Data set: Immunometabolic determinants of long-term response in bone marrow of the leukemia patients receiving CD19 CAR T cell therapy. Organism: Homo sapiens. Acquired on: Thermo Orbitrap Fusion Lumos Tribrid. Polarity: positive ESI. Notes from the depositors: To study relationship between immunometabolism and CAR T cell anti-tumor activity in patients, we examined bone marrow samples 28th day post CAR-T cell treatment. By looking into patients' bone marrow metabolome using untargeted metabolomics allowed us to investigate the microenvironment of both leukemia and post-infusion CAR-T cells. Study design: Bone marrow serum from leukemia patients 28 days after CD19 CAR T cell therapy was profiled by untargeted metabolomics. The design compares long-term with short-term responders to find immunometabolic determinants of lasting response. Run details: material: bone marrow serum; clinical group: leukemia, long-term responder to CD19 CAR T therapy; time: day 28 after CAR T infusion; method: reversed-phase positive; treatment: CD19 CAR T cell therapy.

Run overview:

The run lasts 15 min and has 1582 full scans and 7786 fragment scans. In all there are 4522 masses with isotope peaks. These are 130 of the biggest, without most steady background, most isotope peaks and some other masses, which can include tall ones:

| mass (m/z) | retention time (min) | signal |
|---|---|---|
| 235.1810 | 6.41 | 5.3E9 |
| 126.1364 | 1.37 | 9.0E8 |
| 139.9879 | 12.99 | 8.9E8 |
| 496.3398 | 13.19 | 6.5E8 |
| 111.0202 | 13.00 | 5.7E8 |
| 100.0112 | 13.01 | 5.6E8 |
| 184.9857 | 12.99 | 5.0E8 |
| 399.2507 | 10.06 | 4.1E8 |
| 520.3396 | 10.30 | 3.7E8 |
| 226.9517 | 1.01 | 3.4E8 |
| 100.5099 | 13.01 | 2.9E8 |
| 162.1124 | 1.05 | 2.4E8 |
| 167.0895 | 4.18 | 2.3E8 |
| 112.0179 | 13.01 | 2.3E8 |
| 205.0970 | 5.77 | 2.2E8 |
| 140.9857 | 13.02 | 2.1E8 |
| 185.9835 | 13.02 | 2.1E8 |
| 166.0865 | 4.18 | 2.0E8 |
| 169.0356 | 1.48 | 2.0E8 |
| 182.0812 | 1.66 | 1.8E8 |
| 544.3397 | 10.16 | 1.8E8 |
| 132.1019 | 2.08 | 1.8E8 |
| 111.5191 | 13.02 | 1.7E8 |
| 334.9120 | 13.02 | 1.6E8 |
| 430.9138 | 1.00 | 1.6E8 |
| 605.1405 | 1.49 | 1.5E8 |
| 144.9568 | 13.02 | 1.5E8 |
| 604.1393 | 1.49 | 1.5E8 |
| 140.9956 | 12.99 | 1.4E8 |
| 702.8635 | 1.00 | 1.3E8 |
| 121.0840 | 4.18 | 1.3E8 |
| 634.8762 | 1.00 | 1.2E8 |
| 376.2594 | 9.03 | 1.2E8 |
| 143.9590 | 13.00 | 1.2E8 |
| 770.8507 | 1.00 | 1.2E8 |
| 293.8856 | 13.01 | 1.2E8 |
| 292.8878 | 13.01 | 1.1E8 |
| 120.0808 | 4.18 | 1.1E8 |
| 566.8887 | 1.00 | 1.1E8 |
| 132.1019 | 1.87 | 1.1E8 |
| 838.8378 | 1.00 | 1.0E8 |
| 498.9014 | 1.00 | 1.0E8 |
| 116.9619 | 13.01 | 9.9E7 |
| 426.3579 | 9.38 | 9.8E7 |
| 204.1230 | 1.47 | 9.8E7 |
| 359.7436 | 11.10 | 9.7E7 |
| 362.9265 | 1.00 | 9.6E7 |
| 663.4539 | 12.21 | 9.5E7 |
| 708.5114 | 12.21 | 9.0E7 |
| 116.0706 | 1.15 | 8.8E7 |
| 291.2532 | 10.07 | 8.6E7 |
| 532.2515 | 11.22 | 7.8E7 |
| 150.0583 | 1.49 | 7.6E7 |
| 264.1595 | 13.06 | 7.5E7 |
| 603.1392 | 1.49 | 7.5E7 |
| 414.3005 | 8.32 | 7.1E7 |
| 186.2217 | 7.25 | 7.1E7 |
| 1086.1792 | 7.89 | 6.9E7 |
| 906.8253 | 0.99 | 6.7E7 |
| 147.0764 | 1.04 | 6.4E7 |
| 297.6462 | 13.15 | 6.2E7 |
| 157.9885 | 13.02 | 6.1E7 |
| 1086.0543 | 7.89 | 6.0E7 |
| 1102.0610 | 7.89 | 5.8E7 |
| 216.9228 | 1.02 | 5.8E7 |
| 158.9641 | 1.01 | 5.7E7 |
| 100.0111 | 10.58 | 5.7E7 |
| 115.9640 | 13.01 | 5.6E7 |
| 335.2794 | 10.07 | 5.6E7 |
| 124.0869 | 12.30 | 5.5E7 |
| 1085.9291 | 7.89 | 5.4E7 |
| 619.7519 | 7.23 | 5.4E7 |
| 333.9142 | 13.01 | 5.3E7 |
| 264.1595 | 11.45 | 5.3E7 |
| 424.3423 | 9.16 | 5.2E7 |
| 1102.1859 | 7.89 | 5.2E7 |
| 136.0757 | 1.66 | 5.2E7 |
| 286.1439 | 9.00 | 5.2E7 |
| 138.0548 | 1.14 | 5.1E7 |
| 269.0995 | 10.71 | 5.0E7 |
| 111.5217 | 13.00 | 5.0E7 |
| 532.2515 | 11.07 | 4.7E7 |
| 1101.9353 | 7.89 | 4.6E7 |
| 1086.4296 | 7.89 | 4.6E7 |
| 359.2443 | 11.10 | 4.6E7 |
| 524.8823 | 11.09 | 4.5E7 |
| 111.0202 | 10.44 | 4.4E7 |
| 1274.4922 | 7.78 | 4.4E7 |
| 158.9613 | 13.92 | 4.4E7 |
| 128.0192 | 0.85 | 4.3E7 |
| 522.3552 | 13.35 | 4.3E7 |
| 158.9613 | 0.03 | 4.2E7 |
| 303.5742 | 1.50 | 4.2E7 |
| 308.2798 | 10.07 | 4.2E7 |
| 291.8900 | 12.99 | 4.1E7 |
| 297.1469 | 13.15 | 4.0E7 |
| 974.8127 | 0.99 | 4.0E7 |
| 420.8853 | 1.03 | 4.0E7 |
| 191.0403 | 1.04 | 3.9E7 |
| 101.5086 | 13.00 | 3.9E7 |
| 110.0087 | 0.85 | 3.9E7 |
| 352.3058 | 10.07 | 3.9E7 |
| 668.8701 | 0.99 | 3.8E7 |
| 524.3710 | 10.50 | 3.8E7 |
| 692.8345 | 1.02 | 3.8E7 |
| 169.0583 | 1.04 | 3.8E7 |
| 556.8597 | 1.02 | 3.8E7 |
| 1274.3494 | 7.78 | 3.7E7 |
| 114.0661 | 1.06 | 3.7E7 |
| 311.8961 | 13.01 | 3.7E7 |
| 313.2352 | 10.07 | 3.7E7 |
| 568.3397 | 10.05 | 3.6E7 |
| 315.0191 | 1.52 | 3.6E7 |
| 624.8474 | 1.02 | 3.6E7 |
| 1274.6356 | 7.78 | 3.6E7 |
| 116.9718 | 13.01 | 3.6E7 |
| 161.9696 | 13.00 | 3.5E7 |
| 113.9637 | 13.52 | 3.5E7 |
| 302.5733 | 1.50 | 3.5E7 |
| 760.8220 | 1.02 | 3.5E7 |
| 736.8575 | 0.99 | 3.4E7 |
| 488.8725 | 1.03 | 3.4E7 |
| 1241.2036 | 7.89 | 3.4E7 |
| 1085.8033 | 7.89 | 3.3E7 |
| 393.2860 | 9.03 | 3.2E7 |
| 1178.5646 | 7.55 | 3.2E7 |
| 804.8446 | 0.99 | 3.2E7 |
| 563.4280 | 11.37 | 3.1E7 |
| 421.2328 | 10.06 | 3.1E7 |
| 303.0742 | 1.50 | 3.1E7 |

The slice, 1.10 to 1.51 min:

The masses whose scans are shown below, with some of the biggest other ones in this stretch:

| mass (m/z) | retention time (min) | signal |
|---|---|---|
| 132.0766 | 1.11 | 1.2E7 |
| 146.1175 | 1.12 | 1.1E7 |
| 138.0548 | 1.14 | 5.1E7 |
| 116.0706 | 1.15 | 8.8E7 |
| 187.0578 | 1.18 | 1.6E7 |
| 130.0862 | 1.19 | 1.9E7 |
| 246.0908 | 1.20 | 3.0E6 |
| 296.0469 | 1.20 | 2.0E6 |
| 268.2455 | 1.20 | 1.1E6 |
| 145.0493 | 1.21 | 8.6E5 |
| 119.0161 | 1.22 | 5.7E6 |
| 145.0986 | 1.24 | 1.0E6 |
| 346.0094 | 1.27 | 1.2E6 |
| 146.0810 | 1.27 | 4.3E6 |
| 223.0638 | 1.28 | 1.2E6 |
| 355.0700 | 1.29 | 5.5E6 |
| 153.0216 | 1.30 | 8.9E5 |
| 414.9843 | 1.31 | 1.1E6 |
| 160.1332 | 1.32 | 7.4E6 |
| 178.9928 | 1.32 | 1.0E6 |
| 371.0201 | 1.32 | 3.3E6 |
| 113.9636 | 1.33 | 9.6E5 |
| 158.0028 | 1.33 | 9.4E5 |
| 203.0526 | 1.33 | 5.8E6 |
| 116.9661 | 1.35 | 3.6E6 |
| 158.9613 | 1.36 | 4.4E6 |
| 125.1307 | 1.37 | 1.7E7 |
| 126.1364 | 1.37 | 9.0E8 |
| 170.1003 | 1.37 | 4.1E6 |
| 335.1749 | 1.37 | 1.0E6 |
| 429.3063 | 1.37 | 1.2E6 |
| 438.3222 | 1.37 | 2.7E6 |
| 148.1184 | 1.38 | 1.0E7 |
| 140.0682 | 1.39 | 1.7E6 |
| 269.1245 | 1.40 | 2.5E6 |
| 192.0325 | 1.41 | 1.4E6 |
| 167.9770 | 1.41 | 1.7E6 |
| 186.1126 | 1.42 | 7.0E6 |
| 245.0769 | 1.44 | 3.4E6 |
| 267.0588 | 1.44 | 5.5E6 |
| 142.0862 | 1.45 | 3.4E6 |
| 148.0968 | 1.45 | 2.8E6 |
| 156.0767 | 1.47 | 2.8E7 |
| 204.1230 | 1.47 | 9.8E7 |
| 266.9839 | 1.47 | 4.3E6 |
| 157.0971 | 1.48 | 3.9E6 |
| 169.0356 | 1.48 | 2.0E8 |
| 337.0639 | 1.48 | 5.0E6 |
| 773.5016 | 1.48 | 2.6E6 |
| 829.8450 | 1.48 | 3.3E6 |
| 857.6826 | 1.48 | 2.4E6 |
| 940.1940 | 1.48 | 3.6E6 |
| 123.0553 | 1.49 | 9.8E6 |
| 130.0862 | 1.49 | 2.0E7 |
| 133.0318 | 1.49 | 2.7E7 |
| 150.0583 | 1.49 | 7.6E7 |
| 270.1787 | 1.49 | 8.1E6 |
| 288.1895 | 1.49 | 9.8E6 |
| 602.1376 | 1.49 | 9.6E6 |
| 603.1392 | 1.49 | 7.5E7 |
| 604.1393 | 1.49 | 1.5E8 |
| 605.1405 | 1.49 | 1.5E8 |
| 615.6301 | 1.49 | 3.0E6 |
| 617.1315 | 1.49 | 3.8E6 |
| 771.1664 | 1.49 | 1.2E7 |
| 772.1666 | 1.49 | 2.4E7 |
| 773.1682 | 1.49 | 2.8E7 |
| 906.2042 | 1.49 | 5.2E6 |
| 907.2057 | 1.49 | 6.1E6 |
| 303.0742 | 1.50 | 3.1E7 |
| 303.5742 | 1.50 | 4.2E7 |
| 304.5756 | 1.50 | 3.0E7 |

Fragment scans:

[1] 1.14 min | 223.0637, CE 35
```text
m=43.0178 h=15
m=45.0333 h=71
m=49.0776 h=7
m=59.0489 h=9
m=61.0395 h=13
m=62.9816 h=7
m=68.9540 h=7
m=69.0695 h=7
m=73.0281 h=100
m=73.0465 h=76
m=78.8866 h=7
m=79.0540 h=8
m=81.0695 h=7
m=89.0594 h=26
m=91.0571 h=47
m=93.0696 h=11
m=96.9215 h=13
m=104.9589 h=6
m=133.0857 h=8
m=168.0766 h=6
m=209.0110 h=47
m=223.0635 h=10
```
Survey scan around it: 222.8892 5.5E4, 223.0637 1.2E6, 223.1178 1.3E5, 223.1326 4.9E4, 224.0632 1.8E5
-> Small ions: 133.0857 C6H13O3+, 93.0696 C7H9+, 89.0594 C4H9O2+, 81.0695 C6H9+, 79.0540 C6H7+, 73.0281 C3H5O2+, 69.0695 C5H9+, 59.0489 C3H7O+, 45.0333 C2H5O+, 43.0178 C2H3O+. Possible markers: 89.0594 (polyethylene glycol unit).

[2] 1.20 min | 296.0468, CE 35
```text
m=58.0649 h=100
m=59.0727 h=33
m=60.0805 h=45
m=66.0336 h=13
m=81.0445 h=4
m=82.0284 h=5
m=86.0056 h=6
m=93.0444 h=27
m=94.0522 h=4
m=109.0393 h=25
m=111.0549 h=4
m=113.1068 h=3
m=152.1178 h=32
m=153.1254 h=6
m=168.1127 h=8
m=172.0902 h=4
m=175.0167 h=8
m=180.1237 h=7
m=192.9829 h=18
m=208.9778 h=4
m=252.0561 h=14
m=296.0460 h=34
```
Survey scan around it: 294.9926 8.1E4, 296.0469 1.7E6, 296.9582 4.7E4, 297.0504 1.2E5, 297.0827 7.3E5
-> Likely formula C10H15N3O3S ([M+K]+, ion C10H15KN3O3S+). Another ion of the same compound would help confirm this. (p = 0.88).
Assigned peaks: 58.0649 = C3H8N+ | 60.0805 = C3H10N+ | 66.0336 = C4H4N+ | 82.0284 = C4H4NO+ | 86.0056 = C3H4NS+ | 93.0444 = C5H5N2+ | 109.0393 = C5H5N2O+ | 111.0549 = C5H7N2O+ | 152.1178 = C8H14N3+ | 168.1127 = C8H14N3O+ | 175.0167 = C5H7N2O3S+ | 192.9829 = C6H6KN2OS+ | 252.0561 = C9H15KN3OS+ (CO2 lost) | 296.0460 = C10H15KN3O3S+ precursor

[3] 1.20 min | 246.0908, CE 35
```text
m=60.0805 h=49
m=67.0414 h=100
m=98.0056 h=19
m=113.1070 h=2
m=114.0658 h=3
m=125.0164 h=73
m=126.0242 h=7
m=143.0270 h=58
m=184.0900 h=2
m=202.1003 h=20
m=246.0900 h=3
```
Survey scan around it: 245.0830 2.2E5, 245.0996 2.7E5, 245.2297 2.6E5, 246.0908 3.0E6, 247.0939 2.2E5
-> Likely formula C9H16N3O3S ([M]+, ion C9H16N3O3S+). (p = 0.80). Class: Carboxylic acids and derivatives.
Chance of each structure: C[N+](C)(C)C(C(=O)[O-])C(O)c1c[nH]c(=S)[nH]1 as [M+H]+: 0.27 | C[N+](C)(C)C(Cc1cnc(SO)[nH]1)C(=O)O as [M]+: 0.21 | other: 0.52
Assigned peaks: 60.0805 = C3H10N+ | 98.0056 = C4H4NS+ | 125.0164 = C5H5N2S+ | 143.0270 = C5H7N2OS+ | 202.1003 = C8H16N3OS+ (CO2 lost) | 246.0900 = C9H16N3O3S+ precursor

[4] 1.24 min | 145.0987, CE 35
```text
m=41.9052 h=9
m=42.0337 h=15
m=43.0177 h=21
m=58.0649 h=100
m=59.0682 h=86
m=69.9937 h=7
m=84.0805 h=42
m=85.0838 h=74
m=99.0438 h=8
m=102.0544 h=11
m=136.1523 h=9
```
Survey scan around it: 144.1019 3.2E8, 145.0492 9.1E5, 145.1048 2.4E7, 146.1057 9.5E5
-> Small ions: 99.0438 C5H7O2+, 84.0805 C5H10N+, 58.0649 C3H8N+, 43.0177 C2H3O+, 42.0337 C2H4N+. Possible markers: 84.0805 (lysine or pipecolate immonium). The spectrum may be mixed.

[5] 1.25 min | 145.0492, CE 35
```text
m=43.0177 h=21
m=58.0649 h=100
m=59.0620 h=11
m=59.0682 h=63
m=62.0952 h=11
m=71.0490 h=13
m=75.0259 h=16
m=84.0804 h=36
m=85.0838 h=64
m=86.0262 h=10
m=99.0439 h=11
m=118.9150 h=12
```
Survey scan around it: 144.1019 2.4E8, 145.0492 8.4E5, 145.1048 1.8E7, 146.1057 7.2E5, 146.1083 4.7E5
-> Small ions: 99.0439 C5H7O2+, 71.0490 C4H7O+, 43.0177 C2H3O+. The spectrum may be mixed.

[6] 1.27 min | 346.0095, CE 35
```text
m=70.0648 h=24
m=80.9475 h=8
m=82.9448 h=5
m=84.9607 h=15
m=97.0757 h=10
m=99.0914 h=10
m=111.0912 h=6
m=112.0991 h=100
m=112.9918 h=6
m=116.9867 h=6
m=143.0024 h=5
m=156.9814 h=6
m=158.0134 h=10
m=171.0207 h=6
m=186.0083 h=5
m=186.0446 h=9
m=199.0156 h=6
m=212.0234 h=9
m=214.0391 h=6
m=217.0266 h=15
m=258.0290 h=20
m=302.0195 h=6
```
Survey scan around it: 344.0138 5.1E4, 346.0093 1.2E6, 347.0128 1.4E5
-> Reads as metal adduct ion. (p = 0.73)

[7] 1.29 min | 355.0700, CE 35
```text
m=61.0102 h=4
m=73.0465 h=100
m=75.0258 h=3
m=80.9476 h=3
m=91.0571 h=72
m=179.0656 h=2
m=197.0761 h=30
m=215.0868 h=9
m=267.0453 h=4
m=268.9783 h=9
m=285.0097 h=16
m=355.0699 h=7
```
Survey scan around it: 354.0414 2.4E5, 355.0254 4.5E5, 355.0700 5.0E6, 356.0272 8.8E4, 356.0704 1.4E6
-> Reads as siloxane background ion. (p = 0.95)

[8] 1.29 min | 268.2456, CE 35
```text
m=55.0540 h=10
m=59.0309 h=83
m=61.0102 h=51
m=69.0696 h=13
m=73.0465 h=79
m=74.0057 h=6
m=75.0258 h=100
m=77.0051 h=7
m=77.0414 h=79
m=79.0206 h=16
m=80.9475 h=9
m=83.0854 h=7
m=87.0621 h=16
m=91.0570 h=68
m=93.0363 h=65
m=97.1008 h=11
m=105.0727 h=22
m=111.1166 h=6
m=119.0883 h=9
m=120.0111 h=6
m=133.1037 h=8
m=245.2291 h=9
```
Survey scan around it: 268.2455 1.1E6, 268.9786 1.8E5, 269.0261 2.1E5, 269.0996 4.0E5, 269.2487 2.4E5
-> Small ions: 55.0540 C4H7+.

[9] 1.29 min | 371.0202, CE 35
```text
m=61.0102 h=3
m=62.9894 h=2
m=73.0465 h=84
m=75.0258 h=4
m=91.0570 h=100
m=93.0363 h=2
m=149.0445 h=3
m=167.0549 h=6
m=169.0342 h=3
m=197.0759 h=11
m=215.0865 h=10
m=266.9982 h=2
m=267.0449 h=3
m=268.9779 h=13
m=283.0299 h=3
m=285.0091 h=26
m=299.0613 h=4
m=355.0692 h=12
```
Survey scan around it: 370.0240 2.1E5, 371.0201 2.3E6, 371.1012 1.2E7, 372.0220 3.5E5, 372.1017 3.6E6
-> Reads as siloxane background ion. (p = 0.95) The spectrum may be mixed.

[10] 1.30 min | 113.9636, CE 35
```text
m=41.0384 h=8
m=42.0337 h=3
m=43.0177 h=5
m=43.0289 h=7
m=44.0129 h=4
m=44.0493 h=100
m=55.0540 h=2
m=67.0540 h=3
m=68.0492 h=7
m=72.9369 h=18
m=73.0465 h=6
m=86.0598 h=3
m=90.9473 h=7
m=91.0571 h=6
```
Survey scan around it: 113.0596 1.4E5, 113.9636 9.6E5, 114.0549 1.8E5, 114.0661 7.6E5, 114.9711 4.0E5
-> Not annotated. The spectrum may be mixed.

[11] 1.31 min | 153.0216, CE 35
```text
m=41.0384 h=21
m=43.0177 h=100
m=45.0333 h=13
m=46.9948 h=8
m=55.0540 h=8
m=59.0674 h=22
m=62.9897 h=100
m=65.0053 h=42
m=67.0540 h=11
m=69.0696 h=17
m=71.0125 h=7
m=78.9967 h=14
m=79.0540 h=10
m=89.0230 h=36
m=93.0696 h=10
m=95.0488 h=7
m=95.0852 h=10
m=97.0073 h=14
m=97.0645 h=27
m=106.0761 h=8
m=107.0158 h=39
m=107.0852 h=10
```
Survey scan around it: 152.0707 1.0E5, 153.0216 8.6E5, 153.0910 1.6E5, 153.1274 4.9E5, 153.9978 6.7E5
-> Tentative composition C4H9O4S+. (p = 0.83).
Assigned peaks: 41.0384 = C3H5+ | 43.0177 = C2H3O+ | 45.0333 = C2H5O+ | 46.9948 = CH3S+ | 55.0540 = C4H7+ (H2O4S lost) | 62.9897 = CH3OS+ (C3H6O3 lost) | 65.0053 = CH5OS+ (C3H4O3 lost) | 71.0125 = C3H3O2+ | 89.0230 = C3H5O3+ (CH4OS lost) | 107.0158 = C3H7O2S+ (CH2O2 lost)

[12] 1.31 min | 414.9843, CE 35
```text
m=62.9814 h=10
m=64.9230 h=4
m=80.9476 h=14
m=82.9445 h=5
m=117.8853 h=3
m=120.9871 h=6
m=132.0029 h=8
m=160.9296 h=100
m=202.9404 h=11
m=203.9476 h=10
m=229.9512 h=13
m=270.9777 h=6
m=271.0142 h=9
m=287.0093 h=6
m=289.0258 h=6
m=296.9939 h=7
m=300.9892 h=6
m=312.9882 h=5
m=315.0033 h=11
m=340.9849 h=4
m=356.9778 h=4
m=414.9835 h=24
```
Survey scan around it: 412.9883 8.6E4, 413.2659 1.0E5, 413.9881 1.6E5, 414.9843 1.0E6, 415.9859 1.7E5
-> Reads as inorganic or metal-containing ion. (p = 0.80)

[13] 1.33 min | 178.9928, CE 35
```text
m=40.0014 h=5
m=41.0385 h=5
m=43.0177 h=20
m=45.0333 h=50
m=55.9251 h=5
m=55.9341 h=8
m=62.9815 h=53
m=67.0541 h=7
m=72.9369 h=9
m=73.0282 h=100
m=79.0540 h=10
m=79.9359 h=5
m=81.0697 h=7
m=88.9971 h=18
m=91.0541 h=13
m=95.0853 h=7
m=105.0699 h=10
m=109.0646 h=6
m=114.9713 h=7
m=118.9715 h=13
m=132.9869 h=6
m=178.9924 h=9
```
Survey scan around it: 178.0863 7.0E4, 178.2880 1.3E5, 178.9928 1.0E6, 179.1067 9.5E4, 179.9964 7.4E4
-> Neutral losses: C2H4O2 to 118.9715.

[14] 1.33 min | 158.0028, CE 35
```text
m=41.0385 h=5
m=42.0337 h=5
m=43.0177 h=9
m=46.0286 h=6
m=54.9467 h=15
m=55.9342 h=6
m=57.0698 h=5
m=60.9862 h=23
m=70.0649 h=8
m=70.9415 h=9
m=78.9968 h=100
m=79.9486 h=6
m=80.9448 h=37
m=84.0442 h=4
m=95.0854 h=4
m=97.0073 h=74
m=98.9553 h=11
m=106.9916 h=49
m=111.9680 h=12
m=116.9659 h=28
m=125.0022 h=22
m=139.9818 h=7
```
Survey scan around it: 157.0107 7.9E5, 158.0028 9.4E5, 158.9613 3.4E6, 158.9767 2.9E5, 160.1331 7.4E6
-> Small ions: 43.0177 C2H3O+, 42.0337 C2H4N+.

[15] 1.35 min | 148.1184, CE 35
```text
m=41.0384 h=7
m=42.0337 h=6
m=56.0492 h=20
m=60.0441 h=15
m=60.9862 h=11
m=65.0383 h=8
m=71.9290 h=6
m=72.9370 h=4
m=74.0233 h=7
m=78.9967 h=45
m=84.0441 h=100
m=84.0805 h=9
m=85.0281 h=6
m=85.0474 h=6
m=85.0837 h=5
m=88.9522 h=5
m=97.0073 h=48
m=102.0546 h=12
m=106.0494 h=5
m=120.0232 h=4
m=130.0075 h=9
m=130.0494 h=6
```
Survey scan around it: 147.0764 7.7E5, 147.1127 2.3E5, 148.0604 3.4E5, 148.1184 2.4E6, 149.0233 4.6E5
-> Unassigned.

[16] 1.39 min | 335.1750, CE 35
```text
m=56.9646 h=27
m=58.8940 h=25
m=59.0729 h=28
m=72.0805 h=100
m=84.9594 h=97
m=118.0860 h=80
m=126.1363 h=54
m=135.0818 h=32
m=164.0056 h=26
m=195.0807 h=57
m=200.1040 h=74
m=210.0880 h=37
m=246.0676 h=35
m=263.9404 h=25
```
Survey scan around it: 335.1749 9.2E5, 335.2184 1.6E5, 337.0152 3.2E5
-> Small ions: 118.0860 C5H12NO2+, 72.0805 C4H10N+.

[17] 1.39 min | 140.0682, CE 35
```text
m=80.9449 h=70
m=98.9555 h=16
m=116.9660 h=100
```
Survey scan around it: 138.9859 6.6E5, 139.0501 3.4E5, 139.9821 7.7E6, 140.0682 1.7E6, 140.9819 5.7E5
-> Composition C5H11NNaO2+; not identified further. Another ion of the same compound would help confirm this. Some main peaks are unassigned, so the spectrum may be mixed. The spectrum may be mixed.

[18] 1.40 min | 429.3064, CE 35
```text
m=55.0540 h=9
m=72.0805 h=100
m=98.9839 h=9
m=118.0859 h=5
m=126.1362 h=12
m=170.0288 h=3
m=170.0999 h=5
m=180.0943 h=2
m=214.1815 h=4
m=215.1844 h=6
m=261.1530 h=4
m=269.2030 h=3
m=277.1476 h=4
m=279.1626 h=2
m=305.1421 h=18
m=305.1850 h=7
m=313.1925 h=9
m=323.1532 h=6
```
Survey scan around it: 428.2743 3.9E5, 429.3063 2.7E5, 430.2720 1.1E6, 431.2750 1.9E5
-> Small ions: 118.0859 C5H12NO2+, 72.0805 C4H10N+, 55.0540 C4H7+.

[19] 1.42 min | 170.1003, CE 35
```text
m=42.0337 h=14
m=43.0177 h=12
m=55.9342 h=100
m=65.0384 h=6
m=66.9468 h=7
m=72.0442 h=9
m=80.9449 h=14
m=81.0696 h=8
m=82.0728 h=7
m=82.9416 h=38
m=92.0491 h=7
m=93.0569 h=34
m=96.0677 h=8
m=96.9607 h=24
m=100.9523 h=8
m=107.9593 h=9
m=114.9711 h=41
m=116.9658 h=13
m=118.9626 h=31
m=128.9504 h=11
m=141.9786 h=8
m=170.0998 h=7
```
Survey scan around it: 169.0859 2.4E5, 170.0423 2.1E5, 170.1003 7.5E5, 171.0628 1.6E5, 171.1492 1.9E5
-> Small ions: 81.0696 C6H9+, 65.0384 C5H5+, 42.0337 C2H4N+.

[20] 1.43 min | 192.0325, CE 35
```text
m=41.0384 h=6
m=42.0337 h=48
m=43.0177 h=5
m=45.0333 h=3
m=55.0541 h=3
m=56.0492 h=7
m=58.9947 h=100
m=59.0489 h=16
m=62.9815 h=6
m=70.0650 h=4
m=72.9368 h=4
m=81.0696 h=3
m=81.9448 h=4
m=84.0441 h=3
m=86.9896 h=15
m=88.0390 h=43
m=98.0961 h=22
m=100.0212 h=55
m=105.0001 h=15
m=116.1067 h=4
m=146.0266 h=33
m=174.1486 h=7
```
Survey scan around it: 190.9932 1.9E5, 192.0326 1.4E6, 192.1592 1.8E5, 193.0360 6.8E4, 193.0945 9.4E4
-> Tentatively 2-methyl-1,3-thiazolidine-2,4-dicarboxylic acid, CC1(C(=O)O)NC(C(=O)O)CS1 (C6H9NO4S, [M+H]+). (p = 0.56).
Chance of each structure for C6H9NO4S [M+H]+: 2-methyl-1,3-thiazolidine-2,4-dicarboxylic acid, CC1(C(=O)O)NC(C(=O)O)CS1: 0.56 | 2-(carboxymethyl)-1,3-thiazolidine-4-carboxylic acid, O=C(O)CC1NC(C(=O)O)CS1: 0.06 | thiomorpholine-3,5-dicarboxylic acid, O=C(O)C1CSCC(C(=O)O)N1: 0.06 | thiomorpholine-2,5-dicarboxylic acid, O=C(O)C1CSC(C(=O)O)CN1: 0.05 | 2-methyl-1,3-thiazolidine-2,5-dicarboxylic acid, CC1(C(=O)O)NCC(C(=O)O)S1: 0.04 | other: 0.23
Assigned peaks: 41.0384 = C3H5+ | 42.0337 = C2H4N+ | 43.0177 = C2H3O+ | 56.0492 = C3H6N+ | 58.9947 = C2H3S+ | 59.0489 = C3H7O+ | 70.0650 = C4H8N+ | 86.9896 = C3H3OS+ | 88.0390 = C3H6NO2+ | 100.0212 = C4H6NS+ (C2H4O4 lost) | 105.0001 = C3H5O2S+ (C3H5NO2 lost) | 146.0266 = C5H8NO2S+ (CH2O2 lost)

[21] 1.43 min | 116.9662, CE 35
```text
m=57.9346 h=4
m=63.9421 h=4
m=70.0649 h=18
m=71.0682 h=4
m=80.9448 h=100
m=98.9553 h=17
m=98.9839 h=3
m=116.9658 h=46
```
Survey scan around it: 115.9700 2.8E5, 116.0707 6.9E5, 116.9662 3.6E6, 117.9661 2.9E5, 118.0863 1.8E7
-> Reads as inorganic or metal-containing ion. (p = 0.80)

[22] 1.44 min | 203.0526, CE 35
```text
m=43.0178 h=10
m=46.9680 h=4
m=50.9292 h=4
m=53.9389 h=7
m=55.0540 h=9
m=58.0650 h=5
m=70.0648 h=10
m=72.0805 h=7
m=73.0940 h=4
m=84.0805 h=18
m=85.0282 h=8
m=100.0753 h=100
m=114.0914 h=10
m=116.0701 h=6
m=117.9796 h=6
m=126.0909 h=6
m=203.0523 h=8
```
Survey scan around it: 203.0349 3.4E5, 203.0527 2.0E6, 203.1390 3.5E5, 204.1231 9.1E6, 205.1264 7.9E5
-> Small ions: 43.0178 C2H3O+.

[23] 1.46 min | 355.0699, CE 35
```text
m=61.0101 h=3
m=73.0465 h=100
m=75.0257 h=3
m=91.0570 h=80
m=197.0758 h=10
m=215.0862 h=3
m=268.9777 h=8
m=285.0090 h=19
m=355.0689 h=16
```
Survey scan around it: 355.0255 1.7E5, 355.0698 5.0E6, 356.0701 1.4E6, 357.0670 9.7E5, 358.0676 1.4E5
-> Reads as siloxane background ion. (p = 0.95)

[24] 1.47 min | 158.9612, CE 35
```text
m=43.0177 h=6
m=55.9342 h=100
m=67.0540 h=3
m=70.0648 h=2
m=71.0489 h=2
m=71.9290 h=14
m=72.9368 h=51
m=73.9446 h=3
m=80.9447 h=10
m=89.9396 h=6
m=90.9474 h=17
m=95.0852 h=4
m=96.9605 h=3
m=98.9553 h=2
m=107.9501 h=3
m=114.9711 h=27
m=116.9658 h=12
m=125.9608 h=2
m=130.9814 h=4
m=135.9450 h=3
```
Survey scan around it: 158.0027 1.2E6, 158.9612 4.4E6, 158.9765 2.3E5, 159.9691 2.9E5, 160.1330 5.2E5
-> Reads as inorganic or metal-containing ion. (p = 0.80)

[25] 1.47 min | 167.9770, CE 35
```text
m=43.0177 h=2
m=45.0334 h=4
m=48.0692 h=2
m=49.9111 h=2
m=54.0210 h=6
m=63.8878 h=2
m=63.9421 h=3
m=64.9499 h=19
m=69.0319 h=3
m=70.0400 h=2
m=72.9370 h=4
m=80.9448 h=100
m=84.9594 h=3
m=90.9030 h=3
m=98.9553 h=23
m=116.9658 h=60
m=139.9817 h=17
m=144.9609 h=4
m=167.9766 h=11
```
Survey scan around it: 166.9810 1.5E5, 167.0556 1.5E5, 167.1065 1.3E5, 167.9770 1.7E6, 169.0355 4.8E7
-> Reads as inorganic or metal-containing ion. (p = 0.80)

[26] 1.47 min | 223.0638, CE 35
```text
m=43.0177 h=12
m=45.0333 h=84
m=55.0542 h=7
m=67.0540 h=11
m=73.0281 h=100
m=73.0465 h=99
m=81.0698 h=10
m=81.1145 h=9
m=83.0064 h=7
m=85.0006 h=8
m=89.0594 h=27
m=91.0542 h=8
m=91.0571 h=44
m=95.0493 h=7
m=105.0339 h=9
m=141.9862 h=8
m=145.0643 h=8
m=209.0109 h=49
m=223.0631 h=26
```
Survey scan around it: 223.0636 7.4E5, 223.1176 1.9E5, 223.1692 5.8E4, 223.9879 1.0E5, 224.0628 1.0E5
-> Reads as metal adduct ion. This scan alone may not settle the call. (p = 0.90)

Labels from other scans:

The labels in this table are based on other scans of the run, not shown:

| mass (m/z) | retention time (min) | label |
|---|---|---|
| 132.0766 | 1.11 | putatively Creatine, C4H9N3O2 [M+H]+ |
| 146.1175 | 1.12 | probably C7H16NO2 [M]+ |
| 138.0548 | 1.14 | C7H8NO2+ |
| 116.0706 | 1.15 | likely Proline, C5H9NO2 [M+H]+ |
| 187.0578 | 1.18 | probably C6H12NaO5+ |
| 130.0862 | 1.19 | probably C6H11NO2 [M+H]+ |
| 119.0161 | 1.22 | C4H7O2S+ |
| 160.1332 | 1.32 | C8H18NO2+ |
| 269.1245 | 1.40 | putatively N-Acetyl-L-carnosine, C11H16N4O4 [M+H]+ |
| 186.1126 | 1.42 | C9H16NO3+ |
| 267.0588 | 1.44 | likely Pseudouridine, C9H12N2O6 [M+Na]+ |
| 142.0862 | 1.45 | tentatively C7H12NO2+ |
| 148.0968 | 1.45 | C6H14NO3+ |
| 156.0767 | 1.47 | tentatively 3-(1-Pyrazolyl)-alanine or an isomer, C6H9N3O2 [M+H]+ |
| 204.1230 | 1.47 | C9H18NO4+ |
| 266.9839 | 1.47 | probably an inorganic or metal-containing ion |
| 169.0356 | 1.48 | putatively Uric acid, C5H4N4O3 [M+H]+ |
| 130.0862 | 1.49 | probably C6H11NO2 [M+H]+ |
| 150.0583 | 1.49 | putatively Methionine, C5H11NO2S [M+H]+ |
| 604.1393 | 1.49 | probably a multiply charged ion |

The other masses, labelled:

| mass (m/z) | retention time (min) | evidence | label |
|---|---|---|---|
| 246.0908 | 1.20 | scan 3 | probably C9H16N3O3S [M]+ |
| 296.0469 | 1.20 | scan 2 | probably C10H15N3O3S [M+K]+ |
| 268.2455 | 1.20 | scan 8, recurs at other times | no label (perhaps background, or a peak's tail) |
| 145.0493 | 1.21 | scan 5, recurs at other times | no label (perhaps background, or a peak's tail) |
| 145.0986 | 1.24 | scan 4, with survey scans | probably an isotope peak of 144.1019 |
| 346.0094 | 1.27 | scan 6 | probably a metal adduct ion |
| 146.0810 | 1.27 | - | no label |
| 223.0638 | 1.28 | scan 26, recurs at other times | probably a metal adduct ion (perhaps background, or a peak's tail) |
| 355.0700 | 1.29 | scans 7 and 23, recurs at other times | probably a siloxane background ion (perhaps background, or a peak's tail) |
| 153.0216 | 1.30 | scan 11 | tentatively C4H9O4S+ |
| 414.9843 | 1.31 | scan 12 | probably an inorganic or metal-containing ion |
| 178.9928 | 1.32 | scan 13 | no label |
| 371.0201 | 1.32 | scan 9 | probably a siloxane background ion |
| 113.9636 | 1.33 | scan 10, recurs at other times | no label (perhaps background, or a peak's tail) |
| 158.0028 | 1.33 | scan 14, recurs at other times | no label (perhaps background, or a peak's tail) |
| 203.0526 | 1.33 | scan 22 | no label |
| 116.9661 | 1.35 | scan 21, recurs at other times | probably an inorganic or metal-containing ion (perhaps background, or a peak's tail) |
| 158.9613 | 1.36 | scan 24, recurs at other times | probably an inorganic or metal-containing ion (perhaps background, or a peak's tail) |
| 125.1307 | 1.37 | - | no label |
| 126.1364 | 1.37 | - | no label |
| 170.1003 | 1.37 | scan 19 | no label |
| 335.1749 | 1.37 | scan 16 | no label |
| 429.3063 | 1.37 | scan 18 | no label |
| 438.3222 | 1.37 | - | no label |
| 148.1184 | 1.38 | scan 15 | no label |
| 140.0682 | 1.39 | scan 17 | probably C5H11NNaO2+ (the spectrum may be mixed) |
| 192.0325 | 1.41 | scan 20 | tentatively 2-methyl-1,3-thiazolidine-2,4-dicarboxylic acid, C6H9NO4S [M+H]+ |
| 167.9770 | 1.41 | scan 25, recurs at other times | probably an inorganic or metal-containing ion (perhaps background, or a peak's tail) |
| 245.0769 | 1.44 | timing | probably [M+H]+ of the molecule that gives 267.0588 (likely Pseudouridine) |
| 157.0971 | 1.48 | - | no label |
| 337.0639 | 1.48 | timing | probably [2M+H]+ of the molecule that gives 169.0356 (putatively Uric acid) |
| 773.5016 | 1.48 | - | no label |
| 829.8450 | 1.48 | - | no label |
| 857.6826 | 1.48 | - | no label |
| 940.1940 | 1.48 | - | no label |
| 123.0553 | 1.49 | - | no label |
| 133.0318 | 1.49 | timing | probably [M+H-NH3]+ of the molecule that gives 150.0583 (putatively Methionine) |
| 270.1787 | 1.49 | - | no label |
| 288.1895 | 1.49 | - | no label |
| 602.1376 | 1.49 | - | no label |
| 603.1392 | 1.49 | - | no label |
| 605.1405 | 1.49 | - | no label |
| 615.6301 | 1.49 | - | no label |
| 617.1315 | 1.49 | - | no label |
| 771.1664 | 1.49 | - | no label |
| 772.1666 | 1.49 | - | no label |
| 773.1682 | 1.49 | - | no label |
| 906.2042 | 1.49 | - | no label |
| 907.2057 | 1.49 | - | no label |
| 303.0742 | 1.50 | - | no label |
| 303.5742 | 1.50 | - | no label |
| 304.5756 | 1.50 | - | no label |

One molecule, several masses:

- At 1.44 min, 2 masses probably come from one molecule, likely Pseudouridine (C9H12N2O6): 267.0588 [M+Na]+ and 245.0769 [M+H]+.
- At 1.48 min, 2 masses probably come from one molecule, putatively Uric acid (C5H4N4O3): 169.0356 [M+H]+ and 337.0639 [2M+H]+.
- At 1.49 min, 2 masses probably come from one molecule, putatively Methionine (C5H11NO2S): 150.0583 [M+H]+ and 133.0318 [M+H-NH3]+.